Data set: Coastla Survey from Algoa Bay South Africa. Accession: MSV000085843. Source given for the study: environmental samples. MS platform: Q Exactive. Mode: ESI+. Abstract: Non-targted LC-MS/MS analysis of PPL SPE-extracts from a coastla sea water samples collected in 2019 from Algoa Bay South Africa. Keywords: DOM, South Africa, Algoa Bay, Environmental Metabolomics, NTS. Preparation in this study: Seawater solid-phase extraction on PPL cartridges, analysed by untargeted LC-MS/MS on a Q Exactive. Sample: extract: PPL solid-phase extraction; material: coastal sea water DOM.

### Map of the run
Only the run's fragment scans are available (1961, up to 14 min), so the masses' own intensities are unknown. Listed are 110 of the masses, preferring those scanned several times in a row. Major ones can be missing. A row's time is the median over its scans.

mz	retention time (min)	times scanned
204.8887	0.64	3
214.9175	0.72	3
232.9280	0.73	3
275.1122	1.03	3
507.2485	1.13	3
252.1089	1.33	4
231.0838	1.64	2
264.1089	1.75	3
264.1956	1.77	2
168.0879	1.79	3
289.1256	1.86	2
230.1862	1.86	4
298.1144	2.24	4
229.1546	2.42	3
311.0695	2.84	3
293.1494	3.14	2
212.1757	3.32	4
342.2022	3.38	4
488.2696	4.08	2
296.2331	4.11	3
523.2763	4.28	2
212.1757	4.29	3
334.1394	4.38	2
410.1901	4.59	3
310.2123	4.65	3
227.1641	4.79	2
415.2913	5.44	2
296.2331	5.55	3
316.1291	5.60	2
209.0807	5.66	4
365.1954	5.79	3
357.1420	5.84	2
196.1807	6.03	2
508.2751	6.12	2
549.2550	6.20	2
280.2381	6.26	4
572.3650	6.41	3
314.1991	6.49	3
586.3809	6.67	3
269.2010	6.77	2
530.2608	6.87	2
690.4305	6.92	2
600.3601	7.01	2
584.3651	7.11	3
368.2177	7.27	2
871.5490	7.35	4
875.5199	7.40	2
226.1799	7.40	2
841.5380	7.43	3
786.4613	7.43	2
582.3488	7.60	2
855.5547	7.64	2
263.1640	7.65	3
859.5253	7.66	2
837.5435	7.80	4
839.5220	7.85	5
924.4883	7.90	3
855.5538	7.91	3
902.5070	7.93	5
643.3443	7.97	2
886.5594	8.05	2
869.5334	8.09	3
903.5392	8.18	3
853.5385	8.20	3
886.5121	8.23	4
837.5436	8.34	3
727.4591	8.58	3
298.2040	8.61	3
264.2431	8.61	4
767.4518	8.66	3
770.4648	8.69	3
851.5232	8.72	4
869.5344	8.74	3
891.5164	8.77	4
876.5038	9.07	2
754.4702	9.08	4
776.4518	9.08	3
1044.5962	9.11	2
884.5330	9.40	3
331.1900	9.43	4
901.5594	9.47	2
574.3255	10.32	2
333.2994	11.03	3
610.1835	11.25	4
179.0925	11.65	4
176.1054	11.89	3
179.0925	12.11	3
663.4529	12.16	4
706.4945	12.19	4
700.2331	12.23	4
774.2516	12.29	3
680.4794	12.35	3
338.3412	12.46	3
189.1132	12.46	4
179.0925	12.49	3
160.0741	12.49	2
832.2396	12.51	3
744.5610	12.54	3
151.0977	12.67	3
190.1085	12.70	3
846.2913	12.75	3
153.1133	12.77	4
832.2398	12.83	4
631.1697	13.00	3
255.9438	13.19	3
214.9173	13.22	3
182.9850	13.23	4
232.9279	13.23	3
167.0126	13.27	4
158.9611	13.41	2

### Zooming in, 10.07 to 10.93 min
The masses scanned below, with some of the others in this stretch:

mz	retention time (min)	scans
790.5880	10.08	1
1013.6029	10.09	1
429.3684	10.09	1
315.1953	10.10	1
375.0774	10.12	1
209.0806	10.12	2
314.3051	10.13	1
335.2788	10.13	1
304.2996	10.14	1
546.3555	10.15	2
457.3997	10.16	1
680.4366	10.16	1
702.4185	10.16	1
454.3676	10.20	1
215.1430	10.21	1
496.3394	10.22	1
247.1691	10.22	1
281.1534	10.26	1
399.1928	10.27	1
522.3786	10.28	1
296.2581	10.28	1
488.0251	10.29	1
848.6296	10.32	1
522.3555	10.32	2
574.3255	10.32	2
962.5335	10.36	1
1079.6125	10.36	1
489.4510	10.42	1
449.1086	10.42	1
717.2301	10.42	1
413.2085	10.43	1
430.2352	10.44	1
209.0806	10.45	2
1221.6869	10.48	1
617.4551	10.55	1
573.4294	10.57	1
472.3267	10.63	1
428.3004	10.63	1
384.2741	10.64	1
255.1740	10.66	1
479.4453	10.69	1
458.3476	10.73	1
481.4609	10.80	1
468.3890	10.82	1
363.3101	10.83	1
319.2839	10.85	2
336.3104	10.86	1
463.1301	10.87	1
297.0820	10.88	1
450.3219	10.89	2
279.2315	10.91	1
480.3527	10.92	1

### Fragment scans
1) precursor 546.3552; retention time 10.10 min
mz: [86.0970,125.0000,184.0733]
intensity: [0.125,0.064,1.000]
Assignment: [M+H]+ of LPC 20:3, C28H52NO7P (rule-based lipid annotation).
Assigned peaks:
  86.0970 C5H12N+
  125.0000 C2H6O4P+
  184.0733 C5H15NO4P+

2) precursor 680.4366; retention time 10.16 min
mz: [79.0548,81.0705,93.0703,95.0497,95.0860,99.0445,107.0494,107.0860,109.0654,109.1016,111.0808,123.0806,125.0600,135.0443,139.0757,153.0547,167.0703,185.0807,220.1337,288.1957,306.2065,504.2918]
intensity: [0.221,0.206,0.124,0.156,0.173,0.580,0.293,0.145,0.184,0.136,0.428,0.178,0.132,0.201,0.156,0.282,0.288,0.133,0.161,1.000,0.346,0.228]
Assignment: Best ion formula, uncertain: C37H62NO10+.
Assigned peaks:
  79.0548 C6H7+
  81.0705 C6H9+
  93.0703 C7H9+
  95.0497 C6H7O+
  95.0860 C7H11+
  99.0445 C5H7O2+
  107.0494 C7H7O+
  107.0860 C8H11+
  109.0654 C7H9O+
  109.1016 C8H13+
  111.0808 C7H11O+
  123.0806 C8H11O+
  125.0600 C7H9O2+
  135.0443 C8H7O2+
  139.0757 C8H11O2+
  153.0547 C8H9O3+
  167.0703 C9H11O3+
  185.0807 C9H13O4+
  220.1337 C13H18NO2+
  288.1957 C18H26NO2+
  306.2065 C18H28NO3+

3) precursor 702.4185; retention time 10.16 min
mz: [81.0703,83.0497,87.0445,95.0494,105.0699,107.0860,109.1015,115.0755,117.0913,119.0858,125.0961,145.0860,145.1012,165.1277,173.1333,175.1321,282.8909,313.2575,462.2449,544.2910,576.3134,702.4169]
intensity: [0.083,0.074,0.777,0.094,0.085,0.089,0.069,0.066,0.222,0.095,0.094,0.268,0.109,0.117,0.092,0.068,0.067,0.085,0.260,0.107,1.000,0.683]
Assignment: Best ion formula, uncertain: C37H61NNaO10+. Another ion of the same compound would help confirm this.
Assigned peaks:
  81.0703 C6H9+
  83.0497 C5H7O+
  87.0445 C4H7O2+
  95.0494 C6H7O+
  105.0699 C8H9+
  107.0860 C8H11+
  109.1015 C8H13+
  115.0755 C6H11O2+
  117.0913 C6H13O2+
  119.0858 C9H11+
  125.0961 C8H13O+
  145.0860 C7H13O3+
  145.1012 C11H13+
  165.1277 C11H17O+
  173.1333 C13H17+
  544.2910 C28H43NNaO8+
  702.4169 C37H61NNaO10+ (precursor)

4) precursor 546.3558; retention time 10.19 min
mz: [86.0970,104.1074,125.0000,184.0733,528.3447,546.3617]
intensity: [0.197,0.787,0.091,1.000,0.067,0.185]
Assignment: Fragments are those of a lysophosphatidylcholine. Mass fits LPC 20:3, C28H52NO7P, as [M+H]+.
Assigned peaks:
  86.0970 C5H12N+
  104.1074 C5H14NO+
  125.0000 C2H6O4P+
  184.0733 C5H15NO4P+
  528.3447 C28H51NO6P+ loss of H2O
  546.3617 C28H53NO7P+ (precursor)

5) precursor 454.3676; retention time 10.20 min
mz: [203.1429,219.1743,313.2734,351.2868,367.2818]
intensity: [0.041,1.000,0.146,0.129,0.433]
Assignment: Best ion formula, uncertain: C30H48NO2+.
Assigned peaks:
  203.1429 C14H19O+
  219.1743 C15H23O+

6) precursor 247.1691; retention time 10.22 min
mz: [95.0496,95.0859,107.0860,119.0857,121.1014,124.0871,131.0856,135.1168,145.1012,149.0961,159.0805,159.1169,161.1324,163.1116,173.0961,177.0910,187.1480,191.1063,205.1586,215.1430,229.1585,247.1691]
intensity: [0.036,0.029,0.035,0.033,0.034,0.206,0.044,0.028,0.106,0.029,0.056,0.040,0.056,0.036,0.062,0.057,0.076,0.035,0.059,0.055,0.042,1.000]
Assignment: Ion formula C16H23O2+; adduct and structure open.
Assigned peaks:
  95.0496 C6H7O+
  95.0859 C7H11+
  107.0860 C8H11+
  119.0857 C9H11+
  121.1014 C9H13+
  131.0856 C10H11+
  135.1168 C10H15+
  145.1012 C11H13+
  149.0961 C10H13O+ loss of C6H10O
  159.0805 C11H11O+ loss of C5H12O
  159.1169 C12H15+ loss of C4H8O2
  161.1324 C12H17+ loss of C4H6O2
  163.1116 C11H15O+ loss of C5H8O
  173.0961 C12H13O+ loss of C4H10O
  177.0910 C11H13O2+ loss of C5H10
  187.1480 C14H19+ loss of C2H4O2
  191.1063 C12H15O2+ loss of C4H8
  205.1586 C14H21O+ loss of C2H2O
  215.1430 C15H19O+ loss of CH4O
  229.1585 C16H21O+ loss of H2O
  247.1691 C16H23O2+ (precursor)

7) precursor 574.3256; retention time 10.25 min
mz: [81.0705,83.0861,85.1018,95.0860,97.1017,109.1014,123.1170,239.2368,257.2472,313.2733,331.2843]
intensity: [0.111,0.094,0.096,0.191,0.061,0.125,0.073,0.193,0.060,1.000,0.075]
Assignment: Tentatively the lipid SQMG 16:0 (C25H48O11S, [M+NH4]+).
Assigned peaks:
  81.0705 C6H9+
  83.0861 C6H11+
  85.1018 C6H13+
  95.0860 C7H11+
  97.1017 C7H13+
  109.1014 C8H13+
  123.1170 C9H15+
  239.2368 C16H31O+
  257.2472 C16H33O2+
  313.2733 C19H37O3+
  331.2843 C19H39O4+

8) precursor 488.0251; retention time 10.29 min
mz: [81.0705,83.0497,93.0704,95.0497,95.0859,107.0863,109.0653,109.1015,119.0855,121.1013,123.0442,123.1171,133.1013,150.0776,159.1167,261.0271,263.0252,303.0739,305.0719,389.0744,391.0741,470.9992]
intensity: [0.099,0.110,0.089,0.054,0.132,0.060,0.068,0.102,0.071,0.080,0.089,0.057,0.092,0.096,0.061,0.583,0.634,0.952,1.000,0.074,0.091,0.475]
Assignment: Mass differences fit NH3 to 470.9992. Small ions: 159.1167 C12H15+, 150.0776 C6H8N5+, 133.1013 C10H13+, 123.1171 C9H15+, 123.0442 C7H7O2+, 121.1013 C9H13+, 119.0855 C9H11+, 109.1015 C8H13+, 109.0653 C7H9O+, 107.0863 C8H11+, 95.0859 C7H11+, 95.0497 C6H7O+, 93.0704 C7H9+, 83.0497 C5H7O+, 81.0705 C6H9+. Ranked ion formulas (unconfirmed): C19H15NNaO11S+ 0.49; C16H19KNO12S+ 0.48.

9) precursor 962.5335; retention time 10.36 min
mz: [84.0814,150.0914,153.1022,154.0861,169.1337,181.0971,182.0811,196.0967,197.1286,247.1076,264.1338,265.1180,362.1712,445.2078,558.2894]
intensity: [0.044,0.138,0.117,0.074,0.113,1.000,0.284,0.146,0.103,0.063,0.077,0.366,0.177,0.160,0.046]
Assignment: Small ions: 169.1337 C9H17N2O+, 153.1022 C8H13N2O+, 150.0914 C9H12NO+.

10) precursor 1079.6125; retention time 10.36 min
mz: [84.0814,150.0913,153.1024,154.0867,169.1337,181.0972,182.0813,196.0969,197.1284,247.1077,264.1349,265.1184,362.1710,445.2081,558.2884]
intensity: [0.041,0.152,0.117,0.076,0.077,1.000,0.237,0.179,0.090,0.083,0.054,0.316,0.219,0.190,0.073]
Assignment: Small ions: 169.1337 C9H17N2O+, 154.0867 C8H12NO2+, 153.1024 C8H13N2O+.

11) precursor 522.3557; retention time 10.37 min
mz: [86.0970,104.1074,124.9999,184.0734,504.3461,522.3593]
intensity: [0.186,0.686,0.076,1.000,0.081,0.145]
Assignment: LPC 18:1, C26H52NO7P, [M+H]+; lysophosphatidylcholine by its class-specific fragments.
Assigned peaks:
  86.0970 C5H12N+
  104.1074 C5H14NO+
  124.9999 C2H6O4P+
  184.0734 C5H15NO4P+
  504.3461 C26H51NO6P+ loss of H2O
  522.3593 C26H53NO7P+ (precursor)

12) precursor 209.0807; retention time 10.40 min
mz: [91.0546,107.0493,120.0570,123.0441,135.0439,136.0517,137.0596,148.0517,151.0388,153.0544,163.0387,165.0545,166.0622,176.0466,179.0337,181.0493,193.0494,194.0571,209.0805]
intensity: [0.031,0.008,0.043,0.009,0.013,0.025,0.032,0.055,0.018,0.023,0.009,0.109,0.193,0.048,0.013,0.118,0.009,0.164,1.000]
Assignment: Ion formula C11H13O4+; adduct and structure open.
Assigned peaks:
  91.0546 C7H7+
  107.0493 C7H7O+
  120.0570 C8H8O+•
  123.0441 C7H7O2+ loss of C4H6O2
  135.0439 C8H7O2+ loss of C3H6O2
  136.0517 C8H8O2+•
  137.0596 C8H9O2+ loss of C3H4O2
  148.0517 C9H8O2+•
  151.0388 C8H7O3+ loss of C3H6O
  153.0544 C8H9O3+ loss of C3H4O
  163.0387 C9H7O3+ loss of C2H6O
  165.0545 C9H9O3+ loss of C2H4O
  166.0622 C9H10O3+•
  176.0466 C10H8O3+•
  179.0337 C9H7O4+ loss of C2H6
  181.0493 C9H9O4+ loss of C2H4
  193.0494 C10H9O4+ loss of CH4
  194.0571 C10H10O4+•
  209.0805 C11H13O4+ (precursor)

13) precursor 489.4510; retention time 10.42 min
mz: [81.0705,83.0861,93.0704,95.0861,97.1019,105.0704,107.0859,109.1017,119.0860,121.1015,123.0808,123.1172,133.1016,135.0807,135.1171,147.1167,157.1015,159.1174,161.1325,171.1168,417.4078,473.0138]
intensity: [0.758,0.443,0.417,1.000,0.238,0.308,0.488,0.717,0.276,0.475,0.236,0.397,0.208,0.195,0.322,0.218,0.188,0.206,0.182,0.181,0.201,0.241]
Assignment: Ion C29H61O5+, likely [M+H]+ of C29H60O5; structure open. A better scan would help confirm this.
Assigned peaks:
  81.0705 C6H9+
  83.0861 C6H11+
  93.0704 C7H9+
  95.0861 C7H11+
  97.1019 C7H13+
  105.0704 C8H9+
  107.0859 C8H11+
  109.1017 C8H13+
  119.0860 C9H11+
  121.1015 C9H13+
  123.0808 C8H11O+
  123.1172 C9H15+
  133.1016 C10H13+
  135.0807 C9H11O+
  135.1171 C10H15+
  147.1167 C11H15+
  159.1174 C12H15+
  161.1325 C12H17+

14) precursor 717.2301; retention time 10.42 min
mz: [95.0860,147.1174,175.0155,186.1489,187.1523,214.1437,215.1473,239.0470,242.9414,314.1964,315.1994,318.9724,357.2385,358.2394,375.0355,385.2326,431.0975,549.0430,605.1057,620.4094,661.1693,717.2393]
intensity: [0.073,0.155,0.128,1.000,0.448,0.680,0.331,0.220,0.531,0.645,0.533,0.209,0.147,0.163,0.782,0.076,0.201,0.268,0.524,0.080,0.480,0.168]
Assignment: Mass differences fit C4H8 to 661.1693. Small ions: 147.1174 C11H15+, 95.0860 C7H11+.

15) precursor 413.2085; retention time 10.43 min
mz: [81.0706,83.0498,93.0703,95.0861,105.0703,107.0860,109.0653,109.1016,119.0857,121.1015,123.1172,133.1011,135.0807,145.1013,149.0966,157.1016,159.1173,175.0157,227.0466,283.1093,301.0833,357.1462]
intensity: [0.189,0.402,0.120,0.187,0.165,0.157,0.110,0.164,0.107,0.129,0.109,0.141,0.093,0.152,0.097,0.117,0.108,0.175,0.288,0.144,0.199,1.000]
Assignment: Mass differences fit C4H8 to 357.1462. Small ions: 159.1173 C12H15+, 157.1016 C12H13+, 149.0966 C10H13O+, 145.1013 C11H13+, 135.0807 C9H11O+, 133.1011 C10H13+, 123.1172 C9H15+, 121.1015 C9H13+, 119.0857 C9H11+, 109.1016 C8H13+, 109.0653 C7H9O+, 107.0860 C8H11+, 105.0703 C8H9+, 95.0861 C7H11+, 93.0703 C7H9+, 83.0498 C5H7O+, 81.0706 C6H9+. Ranked ion formulas (unconfirmed): C21H34O6P+ 0.41. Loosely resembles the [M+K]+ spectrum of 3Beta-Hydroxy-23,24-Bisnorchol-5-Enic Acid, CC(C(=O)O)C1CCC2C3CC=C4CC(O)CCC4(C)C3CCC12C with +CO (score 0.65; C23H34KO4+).

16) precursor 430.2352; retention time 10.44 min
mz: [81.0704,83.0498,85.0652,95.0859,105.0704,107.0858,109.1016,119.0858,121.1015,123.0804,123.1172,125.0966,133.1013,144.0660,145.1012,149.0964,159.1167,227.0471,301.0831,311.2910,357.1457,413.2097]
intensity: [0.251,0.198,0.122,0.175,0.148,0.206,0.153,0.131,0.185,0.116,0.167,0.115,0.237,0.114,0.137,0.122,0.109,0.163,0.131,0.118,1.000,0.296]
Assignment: Mass differences fit NH3 to 413.2097. Small ions: 159.1167 C12H15+, 149.0964 C10H13O+, 145.1012 C11H13+, 144.0660 C6H10NO3+, 133.1013 C10H13+, 125.0966 C8H13O+, 123.1172 C9H15+, 123.0804 C8H11O+, 121.1015 C9H13+, 119.0858 C9H11+, 109.1016 C8H13+, 107.0858 C8H11+, 105.0704 C8H9+, 95.0859 C7H11+, 85.0652 C5H9O+, 83.0498 C5H7O+, 81.0704 C6H9+. Ranked ion formulas (unconfirmed): C21H37NO6P+ 0.30.

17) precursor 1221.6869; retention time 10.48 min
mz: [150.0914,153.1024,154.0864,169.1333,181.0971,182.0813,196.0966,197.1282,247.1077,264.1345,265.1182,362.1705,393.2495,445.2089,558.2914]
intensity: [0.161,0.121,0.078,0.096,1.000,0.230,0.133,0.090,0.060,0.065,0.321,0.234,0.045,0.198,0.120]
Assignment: Small ions: 154.0864 C8H12NO2+, 153.1024 C8H13N2O+, 150.0914 C9H12NO+.

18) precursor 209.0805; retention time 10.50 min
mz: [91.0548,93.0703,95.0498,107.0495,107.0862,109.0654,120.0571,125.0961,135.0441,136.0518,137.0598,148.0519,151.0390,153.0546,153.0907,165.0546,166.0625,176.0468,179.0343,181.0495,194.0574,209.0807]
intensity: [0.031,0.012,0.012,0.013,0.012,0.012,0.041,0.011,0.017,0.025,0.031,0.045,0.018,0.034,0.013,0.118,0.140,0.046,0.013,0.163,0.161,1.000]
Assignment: Ion formula C11H13O4+; adduct and structure open.
Assigned peaks:
  91.0548 C7H7+
  93.0703 C7H9+
  95.0498 C6H7O+
  107.0495 C7H7O+
  107.0862 C8H11+
  109.0654 C7H9O+
  120.0571 C8H8O+•
  125.0961 C8H13O+ loss of C3O3
  135.0441 C8H7O2+ loss of C3H6O2
  136.0518 C8H8O2+•
  137.0598 C8H9O2+ loss of C3H4O2
  148.0519 C9H8O2+•
  151.0390 C8H7O3+ loss of C3H6O
  153.0546 C8H9O3+ loss of C3H4O
  153.0907 C9H13O2+ loss of C2O2
  165.0546 C9H9O3+ loss of C2H4O
  166.0625 C9H10O3+•
  176.0468 C10H8O3+•
  179.0343 C9H7O4+ loss of C2H6
  181.0495 C9H9O4+ loss of C2H4
  194.0574 C10H10O4+•
  209.0807 C11H13O4+ (precursor)

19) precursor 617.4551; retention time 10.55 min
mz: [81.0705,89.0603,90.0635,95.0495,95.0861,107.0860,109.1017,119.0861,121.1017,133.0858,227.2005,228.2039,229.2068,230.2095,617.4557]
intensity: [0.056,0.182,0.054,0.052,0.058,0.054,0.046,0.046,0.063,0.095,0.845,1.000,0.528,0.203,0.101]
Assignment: Small ions: 121.1017 C9H13+, 107.0860 C8H11+, 95.0861 C7H11+, 95.0495 C6H7O+, 89.0603 C4H9O2+, 81.0705 C6H9+.

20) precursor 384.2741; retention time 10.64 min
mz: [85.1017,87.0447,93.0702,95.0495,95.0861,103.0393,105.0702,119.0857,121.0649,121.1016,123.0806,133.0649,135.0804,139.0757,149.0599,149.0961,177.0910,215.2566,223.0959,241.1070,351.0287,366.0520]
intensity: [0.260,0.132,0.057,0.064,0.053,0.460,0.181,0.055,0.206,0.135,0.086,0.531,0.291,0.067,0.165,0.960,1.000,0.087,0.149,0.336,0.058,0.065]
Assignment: Ion C21H38NO5+, likely [M+NH4]+ of C21H34O5; structure open.
Assigned peaks:
  85.1017 C6H13+
  87.0447 C4H7O2+
  93.0702 C7H9+
  95.0495 C6H7O+
  95.0861 C7H11+
  103.0393 C4H7O3+
  105.0702 C8H9+
  119.0857 C9H11+
  121.0649 C8H9O+
  121.1016 C9H13+
  123.0806 C8H11O+
  133.0649 C9H9O+
  135.0804 C9H11O+
  139.0757 C8H11O2+
  149.0599 C9H9O2+
  149.0961 C10H13O+
  177.0910 C11H13O2+
  241.1070 C12H17O5+

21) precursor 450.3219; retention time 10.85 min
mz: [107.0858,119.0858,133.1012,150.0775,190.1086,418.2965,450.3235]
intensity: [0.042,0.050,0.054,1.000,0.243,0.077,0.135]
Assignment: Small ions: 150.0775 C6H8N5+, 133.1012 C10H13+, 119.0858 C9H11+. Ranked ion formulas (unconfirmed): C27H40N5O+ 0.16.

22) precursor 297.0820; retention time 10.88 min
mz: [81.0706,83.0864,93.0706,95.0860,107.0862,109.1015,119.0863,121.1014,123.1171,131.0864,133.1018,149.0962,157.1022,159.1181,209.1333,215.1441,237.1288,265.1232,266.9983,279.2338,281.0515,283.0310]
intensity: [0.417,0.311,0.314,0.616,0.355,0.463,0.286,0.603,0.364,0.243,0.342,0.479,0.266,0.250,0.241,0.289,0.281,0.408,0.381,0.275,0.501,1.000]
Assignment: Small ions: 157.1022 C12H13+, 95.0860 C7H11+, 93.0706 C7H9+, 81.0706 C6H9+.

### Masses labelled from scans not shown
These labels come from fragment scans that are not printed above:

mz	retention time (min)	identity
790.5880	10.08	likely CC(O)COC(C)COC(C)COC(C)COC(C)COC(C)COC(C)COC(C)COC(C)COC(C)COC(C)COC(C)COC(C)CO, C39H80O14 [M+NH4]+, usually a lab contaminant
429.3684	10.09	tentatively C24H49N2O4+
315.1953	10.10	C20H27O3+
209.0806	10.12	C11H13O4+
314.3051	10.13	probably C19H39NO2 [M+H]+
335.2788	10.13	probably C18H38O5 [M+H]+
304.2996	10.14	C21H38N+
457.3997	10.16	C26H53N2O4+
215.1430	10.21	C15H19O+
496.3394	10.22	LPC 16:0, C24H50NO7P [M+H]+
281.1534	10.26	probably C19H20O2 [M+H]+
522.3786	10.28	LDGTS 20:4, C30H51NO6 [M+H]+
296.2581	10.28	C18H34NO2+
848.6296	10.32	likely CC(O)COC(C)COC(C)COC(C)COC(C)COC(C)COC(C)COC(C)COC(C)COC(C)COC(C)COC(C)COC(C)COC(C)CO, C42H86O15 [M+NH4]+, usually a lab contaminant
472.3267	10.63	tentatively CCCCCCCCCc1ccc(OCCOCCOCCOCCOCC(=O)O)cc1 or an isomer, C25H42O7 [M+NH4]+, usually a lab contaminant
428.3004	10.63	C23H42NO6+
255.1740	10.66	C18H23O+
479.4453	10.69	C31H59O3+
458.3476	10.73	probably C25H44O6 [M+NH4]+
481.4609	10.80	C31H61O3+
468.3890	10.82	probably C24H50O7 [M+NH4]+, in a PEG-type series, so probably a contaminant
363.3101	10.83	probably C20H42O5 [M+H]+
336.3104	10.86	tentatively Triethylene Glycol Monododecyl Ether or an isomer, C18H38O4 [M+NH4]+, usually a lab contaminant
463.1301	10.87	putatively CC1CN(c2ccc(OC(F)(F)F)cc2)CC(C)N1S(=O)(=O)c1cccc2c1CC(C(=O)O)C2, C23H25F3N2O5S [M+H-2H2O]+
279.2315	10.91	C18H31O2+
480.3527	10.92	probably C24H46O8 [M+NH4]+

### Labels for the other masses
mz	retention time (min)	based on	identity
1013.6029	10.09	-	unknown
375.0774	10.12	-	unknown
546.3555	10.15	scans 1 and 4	LPC 20:3, C28H52NO7P [M+H]+
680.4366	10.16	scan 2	tentatively C37H62NO10+
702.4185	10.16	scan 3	tentatively C37H61NNaO10+
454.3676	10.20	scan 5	tentatively C30H48NO2+
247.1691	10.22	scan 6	C16H23O2+
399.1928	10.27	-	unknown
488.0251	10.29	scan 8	unknown
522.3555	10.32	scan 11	LPC 18:1, C26H52NO7P [M+H]+
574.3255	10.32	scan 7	tentatively SQMG 16:0, C25H48O11S [M+NH4]+
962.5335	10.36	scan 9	unknown
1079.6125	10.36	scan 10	unknown
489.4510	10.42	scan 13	probably C29H60O5 [M+H]+
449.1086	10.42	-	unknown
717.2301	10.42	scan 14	unknown
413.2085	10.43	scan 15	unknown
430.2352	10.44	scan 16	unknown
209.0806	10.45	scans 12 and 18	C11H13O4+
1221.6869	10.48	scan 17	unknown
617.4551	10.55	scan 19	unknown
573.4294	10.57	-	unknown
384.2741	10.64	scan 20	probably C21H34O5 [M+NH4]+
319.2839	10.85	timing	probably [M+H]+ of the molecule that gives 336.3104 (tentatively Triethylene Glycol Monododecyl Ether or an isomer), usually a lab contaminant
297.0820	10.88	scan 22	unknown
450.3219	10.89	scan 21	unknown

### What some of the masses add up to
- At 10.86 min, 2 masses probably come from one molecule, tentatively Triethylene Glycol Monododecyl Ether or an isomer (C18H38O4), usually a lab contaminant: 336.3104 [M+NH4]+ and 319.2839 [M+H]+.